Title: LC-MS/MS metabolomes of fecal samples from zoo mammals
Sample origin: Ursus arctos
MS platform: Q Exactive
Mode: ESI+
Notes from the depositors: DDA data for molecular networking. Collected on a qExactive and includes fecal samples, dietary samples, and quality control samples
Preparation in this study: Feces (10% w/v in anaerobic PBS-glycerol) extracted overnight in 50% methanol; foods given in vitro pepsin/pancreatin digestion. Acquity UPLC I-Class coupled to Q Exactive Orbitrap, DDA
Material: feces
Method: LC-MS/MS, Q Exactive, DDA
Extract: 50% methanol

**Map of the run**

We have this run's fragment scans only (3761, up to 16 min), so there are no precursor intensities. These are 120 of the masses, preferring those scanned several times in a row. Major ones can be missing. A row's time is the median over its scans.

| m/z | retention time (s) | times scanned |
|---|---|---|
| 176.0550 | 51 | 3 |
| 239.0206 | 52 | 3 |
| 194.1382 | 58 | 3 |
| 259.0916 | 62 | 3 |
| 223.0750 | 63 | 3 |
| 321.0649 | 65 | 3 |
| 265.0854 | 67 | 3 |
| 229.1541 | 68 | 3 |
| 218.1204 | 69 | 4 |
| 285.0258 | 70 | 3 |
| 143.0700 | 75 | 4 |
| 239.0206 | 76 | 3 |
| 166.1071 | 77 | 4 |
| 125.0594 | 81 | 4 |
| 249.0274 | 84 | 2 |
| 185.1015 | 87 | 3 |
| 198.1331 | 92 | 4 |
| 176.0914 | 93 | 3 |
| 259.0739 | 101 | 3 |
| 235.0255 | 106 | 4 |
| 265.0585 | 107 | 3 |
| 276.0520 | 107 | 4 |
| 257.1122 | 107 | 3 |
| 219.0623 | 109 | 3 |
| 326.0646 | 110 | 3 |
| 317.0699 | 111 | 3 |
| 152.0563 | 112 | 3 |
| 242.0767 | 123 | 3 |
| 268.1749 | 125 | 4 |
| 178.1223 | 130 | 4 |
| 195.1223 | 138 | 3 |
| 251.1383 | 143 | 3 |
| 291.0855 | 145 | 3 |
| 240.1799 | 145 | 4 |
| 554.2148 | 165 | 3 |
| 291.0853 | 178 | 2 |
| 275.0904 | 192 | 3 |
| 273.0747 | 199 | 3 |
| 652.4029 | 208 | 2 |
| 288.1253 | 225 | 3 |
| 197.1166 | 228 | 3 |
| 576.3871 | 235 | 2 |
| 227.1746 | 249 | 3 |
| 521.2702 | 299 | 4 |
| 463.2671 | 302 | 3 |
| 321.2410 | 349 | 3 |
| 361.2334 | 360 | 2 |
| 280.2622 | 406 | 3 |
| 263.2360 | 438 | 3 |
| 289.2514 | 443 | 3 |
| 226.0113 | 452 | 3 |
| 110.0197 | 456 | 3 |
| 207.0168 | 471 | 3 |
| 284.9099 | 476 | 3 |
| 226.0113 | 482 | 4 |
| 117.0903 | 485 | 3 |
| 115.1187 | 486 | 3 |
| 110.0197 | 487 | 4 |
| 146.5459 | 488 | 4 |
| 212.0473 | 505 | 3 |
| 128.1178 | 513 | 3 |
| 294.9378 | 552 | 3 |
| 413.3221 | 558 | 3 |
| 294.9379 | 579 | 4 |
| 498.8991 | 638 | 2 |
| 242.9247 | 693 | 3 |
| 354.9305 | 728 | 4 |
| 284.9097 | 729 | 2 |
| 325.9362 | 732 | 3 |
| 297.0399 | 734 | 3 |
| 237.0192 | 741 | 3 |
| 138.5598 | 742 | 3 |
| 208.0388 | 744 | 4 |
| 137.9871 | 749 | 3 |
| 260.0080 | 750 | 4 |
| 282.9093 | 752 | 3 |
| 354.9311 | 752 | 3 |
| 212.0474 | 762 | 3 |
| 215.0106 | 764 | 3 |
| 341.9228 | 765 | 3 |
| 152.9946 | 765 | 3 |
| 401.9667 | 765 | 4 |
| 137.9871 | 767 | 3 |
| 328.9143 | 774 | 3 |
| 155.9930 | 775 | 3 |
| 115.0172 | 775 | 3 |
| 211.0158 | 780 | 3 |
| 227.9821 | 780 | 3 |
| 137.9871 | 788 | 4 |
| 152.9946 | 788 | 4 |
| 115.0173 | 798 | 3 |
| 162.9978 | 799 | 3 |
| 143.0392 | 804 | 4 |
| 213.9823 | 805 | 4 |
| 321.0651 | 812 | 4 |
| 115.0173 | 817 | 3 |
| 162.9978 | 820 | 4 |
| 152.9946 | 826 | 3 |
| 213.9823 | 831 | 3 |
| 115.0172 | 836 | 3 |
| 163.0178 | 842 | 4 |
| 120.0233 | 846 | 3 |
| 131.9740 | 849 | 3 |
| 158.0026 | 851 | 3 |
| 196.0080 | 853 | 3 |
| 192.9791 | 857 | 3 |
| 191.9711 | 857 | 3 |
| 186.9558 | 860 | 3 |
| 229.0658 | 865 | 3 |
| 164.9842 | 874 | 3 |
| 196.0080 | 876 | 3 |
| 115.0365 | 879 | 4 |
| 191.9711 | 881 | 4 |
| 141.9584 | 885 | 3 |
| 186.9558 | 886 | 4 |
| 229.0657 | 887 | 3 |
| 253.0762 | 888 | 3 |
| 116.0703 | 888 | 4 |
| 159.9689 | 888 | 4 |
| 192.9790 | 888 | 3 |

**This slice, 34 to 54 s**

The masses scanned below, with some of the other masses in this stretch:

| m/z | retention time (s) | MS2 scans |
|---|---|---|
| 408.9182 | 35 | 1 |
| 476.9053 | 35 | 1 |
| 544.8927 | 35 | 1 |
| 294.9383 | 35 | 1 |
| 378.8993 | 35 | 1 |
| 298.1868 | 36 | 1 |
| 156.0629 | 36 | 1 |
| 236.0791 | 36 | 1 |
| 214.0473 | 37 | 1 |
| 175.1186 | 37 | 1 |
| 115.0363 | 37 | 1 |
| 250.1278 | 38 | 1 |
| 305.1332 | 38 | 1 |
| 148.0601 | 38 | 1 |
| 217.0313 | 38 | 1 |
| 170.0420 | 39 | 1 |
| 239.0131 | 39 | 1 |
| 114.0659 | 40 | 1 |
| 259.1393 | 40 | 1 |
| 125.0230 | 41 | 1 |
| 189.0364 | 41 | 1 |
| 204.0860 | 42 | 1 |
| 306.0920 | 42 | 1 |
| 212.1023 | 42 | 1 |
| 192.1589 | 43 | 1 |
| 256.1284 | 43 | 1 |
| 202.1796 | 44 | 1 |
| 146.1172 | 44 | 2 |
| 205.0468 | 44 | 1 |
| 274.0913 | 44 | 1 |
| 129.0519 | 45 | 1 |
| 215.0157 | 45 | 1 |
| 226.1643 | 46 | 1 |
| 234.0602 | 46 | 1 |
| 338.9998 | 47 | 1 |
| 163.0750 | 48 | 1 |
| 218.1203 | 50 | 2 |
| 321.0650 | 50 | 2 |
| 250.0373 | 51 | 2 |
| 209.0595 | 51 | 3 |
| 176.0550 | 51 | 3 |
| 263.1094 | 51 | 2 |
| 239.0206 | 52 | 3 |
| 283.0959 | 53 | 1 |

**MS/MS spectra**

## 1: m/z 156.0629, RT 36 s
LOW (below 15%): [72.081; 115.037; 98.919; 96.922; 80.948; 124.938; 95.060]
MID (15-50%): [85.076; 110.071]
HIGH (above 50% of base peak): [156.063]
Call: Fragments with one fitting formula: 110.071 C5H8N3+, 72.081 C4H10N+. Commonly read as 110.071 (histidine immonium), though other structures fit. Formula: undetermined. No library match.

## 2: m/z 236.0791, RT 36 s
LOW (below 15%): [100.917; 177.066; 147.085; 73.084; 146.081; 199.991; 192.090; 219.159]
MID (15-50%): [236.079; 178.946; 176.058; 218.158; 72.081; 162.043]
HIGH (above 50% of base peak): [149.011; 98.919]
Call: Precursor loses C2H4O2 to 176.058. Fragments with one fitting formula: 146.081 C6H12NO3+, 72.081 C4H10N+. Formula: undetermined. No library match.

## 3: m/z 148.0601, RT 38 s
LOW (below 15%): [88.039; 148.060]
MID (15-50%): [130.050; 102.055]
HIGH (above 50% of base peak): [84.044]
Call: Peaks explained: 130.050 C5H8NO3+, 84.044 C4H6NO+. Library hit: glutamic acid; C5H9NO4; [M+H]+; NC(CCC(=O)O)C(=O)O. Belongs to Organic acids and derivatives > Carboxylic acids and derivatives.

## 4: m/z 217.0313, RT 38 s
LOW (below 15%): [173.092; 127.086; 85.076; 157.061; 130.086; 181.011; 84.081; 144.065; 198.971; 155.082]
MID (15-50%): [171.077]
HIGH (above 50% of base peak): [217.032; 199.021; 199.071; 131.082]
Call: Precursor loses H2O to 199.021. [M+Na]+ of C6H10O7; a weak lead is 2,3,4,5-tetrahydroxy-6-oxohexanoic acid, O=CC(O)C(O)C(O)C(O)C(=O)O or something close to it.

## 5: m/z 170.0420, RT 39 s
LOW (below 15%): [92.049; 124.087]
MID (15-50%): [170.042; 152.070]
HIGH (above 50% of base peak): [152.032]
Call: Appears at about the same time as scan 3, and together they fit one molecule, C5H9NO4, as [M+H]+ there and [M+Na]+ here. Precursor loses H2O to 152.032. Likely glutamic acid, NC(CCC(=O)O)C(=O)O (C5H9NO4, [M+Na]+). (p = 0.88). Likely class: Carboxylic acids and derivatives.
Chance of each structure for C5H9NO4 [M+Na]+:
- glutamic acid, NC(CCC(=O)O)C(=O)O 0.88
- something else 0.12

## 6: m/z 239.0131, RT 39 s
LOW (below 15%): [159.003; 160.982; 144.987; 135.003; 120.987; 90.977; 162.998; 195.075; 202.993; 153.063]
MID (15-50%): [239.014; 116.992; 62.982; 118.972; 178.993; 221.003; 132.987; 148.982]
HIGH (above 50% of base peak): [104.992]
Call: Elutes with scan 4, and the two masses fit one molecule, C6H10O7, as [M+Na]+ there and [M+2Na-H]+ here. Without that clue: Precursor loses H2O to 221.003, C2H4O2 to 178.993, C6H8O6 to 62.982. Formula: undetermined. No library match.

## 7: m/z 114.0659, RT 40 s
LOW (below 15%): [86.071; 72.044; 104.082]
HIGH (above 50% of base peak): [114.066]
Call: Precursor loses CO to 86.071. Likely Creatinine, CN1CC(=O)NC1=N (C4H7N3O, [M+H]+). (p = 0.71).
Chance of each structure:
- Creatinine, CN1CC(=O)NC1=N as [M+H]+ 0.71
- Creatine, CN(CC(=O)O)C(=N)N as [M+H-H2O]+ 0.05
- something else 0.24

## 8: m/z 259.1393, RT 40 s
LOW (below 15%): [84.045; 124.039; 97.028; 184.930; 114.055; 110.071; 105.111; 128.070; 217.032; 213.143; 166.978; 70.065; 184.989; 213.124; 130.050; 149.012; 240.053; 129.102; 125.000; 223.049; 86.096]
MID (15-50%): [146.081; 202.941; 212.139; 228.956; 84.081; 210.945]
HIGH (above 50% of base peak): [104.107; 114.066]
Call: Ion C10H19N4O4+, likely [M+H]+ of C10H18N4O4; structure open. A better scan would help confirm this. (p = 0.72)

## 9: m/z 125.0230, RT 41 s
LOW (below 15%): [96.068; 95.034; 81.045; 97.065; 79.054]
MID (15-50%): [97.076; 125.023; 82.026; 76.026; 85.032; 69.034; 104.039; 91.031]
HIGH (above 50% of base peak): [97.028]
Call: Precursor loses CO to 97.028. Fragment formulas: 97.028 C5H5O2+, 69.034 C4H5O+. Ion formula probably C6H5O3+.

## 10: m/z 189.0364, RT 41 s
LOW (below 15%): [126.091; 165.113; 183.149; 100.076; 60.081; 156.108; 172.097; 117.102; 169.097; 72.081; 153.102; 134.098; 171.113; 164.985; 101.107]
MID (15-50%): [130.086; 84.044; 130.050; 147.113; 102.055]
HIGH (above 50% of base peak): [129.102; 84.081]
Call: Fragments with one fitting formula: 84.044 C4H6NO+. Commonly read as 84.044 (glutamate or glutamine fragment), though other structures fit. Formula: undetermined. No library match.

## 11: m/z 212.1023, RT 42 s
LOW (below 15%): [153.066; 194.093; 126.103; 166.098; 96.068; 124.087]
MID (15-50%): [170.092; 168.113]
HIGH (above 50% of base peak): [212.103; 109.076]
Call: Precursor loses H2O to 194.093, C2H2O to 170.092, CO2 to 168.113, C3H2O3 to 126.103. Likely N-Acetyl-3-methylhistidine, CC(=O)NC(Cc1cncn1C)C(=O)O (C9H13N3O3, [M+H]+). (p = 0.71). Likely class: Carboxylic acids and derivatives.
Chance of each structure for C9H13N3O3 [M+H]+:
- N-Acetyl-3-methylhistidine, CC(=O)NC(Cc1cncn1C)C(=O)O 0.71
- N-Acetyl-1-methyl-histidine, CC(=O)NC(Cc1cn(C)cn1)C(=O)O 0.07
- something else 0.22

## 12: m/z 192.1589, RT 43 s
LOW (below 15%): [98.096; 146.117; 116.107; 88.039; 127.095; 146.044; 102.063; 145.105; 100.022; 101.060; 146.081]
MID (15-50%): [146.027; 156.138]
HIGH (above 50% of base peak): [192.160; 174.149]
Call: Precursor loses H2O to 174.149, 2 H2O to 156.138, C2H6O to 146.117. Fragments: 174.149 C9H20NO2+, 156.138 C9H18NO+, 146.117 C7H16NO2+, 116.107 C6H14NO+, 98.096 C6H12N+, 88.039 C3H6NO2+. Tentatively Triisopropanolamine, CC(O)CN(CC(C)O)CC(C)O (C9H21NO3, [M+H]+). (p = 0.63). Likely class: Organonitrogen compounds.
Chance of each structure for C9H21NO3 [M+H]+:
- Triisopropanolamine, CC(O)CN(CC(C)O)CC(C)O 0.63
- 1-[2-hydroxypropan-2-yl(1-hydroxypropyl)amino]propan-1-ol, CCC(O)N(C(O)CC)C(C)(C)O 0.05
- something else 0.32

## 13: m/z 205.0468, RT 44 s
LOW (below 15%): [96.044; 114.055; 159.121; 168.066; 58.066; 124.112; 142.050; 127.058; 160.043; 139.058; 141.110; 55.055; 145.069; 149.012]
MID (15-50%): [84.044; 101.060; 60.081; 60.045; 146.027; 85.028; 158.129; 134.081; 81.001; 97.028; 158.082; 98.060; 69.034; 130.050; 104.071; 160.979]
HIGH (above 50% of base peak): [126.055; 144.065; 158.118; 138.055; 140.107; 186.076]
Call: Ion formula probably C6H14KO5+. This ion alone may not settle the call. Some main peaks are unassigned, so the spectrum may be mixed.

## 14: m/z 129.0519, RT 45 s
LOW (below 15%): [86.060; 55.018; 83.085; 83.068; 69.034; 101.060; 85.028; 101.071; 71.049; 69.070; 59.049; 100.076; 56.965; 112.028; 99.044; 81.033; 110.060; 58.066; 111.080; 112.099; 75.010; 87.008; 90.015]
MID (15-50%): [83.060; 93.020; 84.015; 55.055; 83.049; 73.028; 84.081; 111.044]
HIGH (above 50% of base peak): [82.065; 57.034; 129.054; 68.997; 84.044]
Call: Fragments with one fitting formula: 84.044 C4H6NO+, 83.060 C4H7N2+, 73.028 C3H5O2+, 57.034 C3H5O+, 55.018 C3H3O+. Commonly read as 84.044 (glutamate or glutamine fragment), though other structures fit. Formula: undetermined. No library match.

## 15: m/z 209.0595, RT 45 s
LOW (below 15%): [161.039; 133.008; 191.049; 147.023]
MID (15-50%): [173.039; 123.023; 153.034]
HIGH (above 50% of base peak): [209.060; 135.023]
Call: Reads as calcium adduct ion (CaC8H13N2O2+). A better scan would help confirm this. (p = 0.69)

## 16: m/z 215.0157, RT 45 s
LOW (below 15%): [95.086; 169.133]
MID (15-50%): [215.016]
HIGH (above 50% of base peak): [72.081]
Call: Ion formula C6H8NaO7+; adduct and structure open. This ion alone may not settle the call.

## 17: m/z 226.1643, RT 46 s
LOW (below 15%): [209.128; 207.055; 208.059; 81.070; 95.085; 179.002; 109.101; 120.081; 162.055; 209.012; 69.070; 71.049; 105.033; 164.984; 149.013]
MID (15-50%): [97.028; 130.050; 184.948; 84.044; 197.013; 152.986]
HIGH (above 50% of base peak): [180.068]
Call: Fragments with one fitting formula: 109.101 C8H13+, 95.085 C7H11+, 81.070 C6H9+. Formula: undetermined. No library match.

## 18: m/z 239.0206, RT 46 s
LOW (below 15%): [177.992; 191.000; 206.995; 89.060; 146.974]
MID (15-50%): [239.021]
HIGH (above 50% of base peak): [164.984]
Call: Reads as iron adduct ion (FeC6H15O6+). (p = 0.93)

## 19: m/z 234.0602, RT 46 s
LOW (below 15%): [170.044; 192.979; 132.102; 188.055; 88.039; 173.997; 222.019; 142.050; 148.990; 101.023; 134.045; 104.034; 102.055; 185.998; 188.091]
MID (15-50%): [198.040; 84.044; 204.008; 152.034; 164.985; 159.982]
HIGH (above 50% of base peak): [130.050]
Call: Precursor loses 2 H2O to 198.040, CH2O2 + H2O to 170.044. Assigned ions: 198.040 C8H8NO5+, 130.050 C5H8NO3+. Ion C8H12NO7+, likely [M+H]+ of C8H11NO7; structure open. (p = 0.80). Likely class: Carboxylic acids and derivatives.
Chance of each structure for C8H11NO7 [M+H]+:
- 2-[(2-carboxyacetyl)amino]pentanedioic acid, O=C(O)CCC(NC(=O)CC(=O)O)C(=O)O 0.21
- O=C(O)CCC(NC(=O)C(=O)CO)C(=O)O (in silico) 0.04
- 2-[(2-methoxy-2-oxoacetyl)amino]pentanedioic acid, COC(=O)C(=O)NC(CCC(=O)O)C(=O)O 0.03
- something else 0.72

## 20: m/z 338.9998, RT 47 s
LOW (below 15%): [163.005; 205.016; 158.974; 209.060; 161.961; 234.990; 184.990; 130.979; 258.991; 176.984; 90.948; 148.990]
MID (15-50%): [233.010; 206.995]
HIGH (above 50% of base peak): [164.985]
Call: Reads as iron adduct ion (FeC9H15O10+). (p = 0.89)

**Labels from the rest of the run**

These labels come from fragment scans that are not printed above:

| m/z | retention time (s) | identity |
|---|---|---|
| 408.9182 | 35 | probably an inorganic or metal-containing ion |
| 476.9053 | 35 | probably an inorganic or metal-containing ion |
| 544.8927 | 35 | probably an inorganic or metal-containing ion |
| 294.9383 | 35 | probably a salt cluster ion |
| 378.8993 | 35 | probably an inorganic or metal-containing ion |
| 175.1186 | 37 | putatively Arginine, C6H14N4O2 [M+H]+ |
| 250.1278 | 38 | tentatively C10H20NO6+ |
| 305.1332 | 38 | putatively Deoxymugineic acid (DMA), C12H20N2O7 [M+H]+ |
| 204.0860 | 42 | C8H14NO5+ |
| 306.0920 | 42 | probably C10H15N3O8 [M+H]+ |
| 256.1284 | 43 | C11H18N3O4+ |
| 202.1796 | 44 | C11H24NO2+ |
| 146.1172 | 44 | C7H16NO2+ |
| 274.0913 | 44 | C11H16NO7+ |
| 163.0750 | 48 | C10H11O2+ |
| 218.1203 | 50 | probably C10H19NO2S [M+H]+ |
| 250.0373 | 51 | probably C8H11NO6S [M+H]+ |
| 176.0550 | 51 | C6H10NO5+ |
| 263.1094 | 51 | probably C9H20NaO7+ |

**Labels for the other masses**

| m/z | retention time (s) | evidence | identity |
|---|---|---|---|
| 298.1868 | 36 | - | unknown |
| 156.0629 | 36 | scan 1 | unknown |
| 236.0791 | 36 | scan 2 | unknown |
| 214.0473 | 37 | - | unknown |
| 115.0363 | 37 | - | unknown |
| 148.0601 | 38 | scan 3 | putatively glutamic acid, C5H9NO4 [M+H]+ |
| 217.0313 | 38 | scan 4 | tentatively 2,3,4,5-tetrahydroxy-6-oxohexanoic acid or an isomer, C6H10O7 [M+Na]+ |
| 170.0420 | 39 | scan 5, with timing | probably [M+Na]+ of the molecule that gives 148.0601 (putatively glutamic acid) |
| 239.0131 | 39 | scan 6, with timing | probably [M+2Na-H]+ of the molecule that gives 217.0313 (tentatively 2,3,4,5-tetrahydroxy-6-oxohexanoic acid or an isomer) |
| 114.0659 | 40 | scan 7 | likely Creatinine, C4H7N3O [M+H]+ |
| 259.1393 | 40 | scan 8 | probably C10H18N4O4 [M+H]+ |
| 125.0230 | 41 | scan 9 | tentatively C6H5O3+ |
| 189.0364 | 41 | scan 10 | unknown |
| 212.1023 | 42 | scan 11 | likely N-Acetyl-3-methylhistidine, C9H13N3O3 [M+H]+ |
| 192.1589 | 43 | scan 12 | tentatively Triisopropanolamine, C9H21NO3 [M+H]+, usually a lab contaminant |
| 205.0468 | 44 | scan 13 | tentatively C6H14KO5+ (the spectrum may be mixed) |
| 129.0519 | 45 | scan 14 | unknown |
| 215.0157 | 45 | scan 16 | probably C6H8NaO7+ |
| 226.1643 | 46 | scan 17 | unknown |
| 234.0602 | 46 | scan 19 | probably C8H11NO7 [M+H]+ |
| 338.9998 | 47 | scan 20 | probably an iron adduct ion |
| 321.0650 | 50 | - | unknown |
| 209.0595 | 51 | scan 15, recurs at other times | probably a calcium adduct ion (perhaps background, or a peak's tail) |
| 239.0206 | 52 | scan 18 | probably an iron adduct ion |
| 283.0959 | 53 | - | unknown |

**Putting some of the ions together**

- At 38 s, 2 masses probably come from one molecule, putatively glutamic acid (C5H9NO4): 148.0601 [M+H]+ and 170.0420 [M+Na]+.
- At 38 s, 2 masses probably come from one molecule, tentatively 2,3,4,5-tetrahydroxy-6-oxohexanoic acid or an isomer (C6H10O7): 217.0313 [M+Na]+ and 239.0131 [M+2Na-H]+.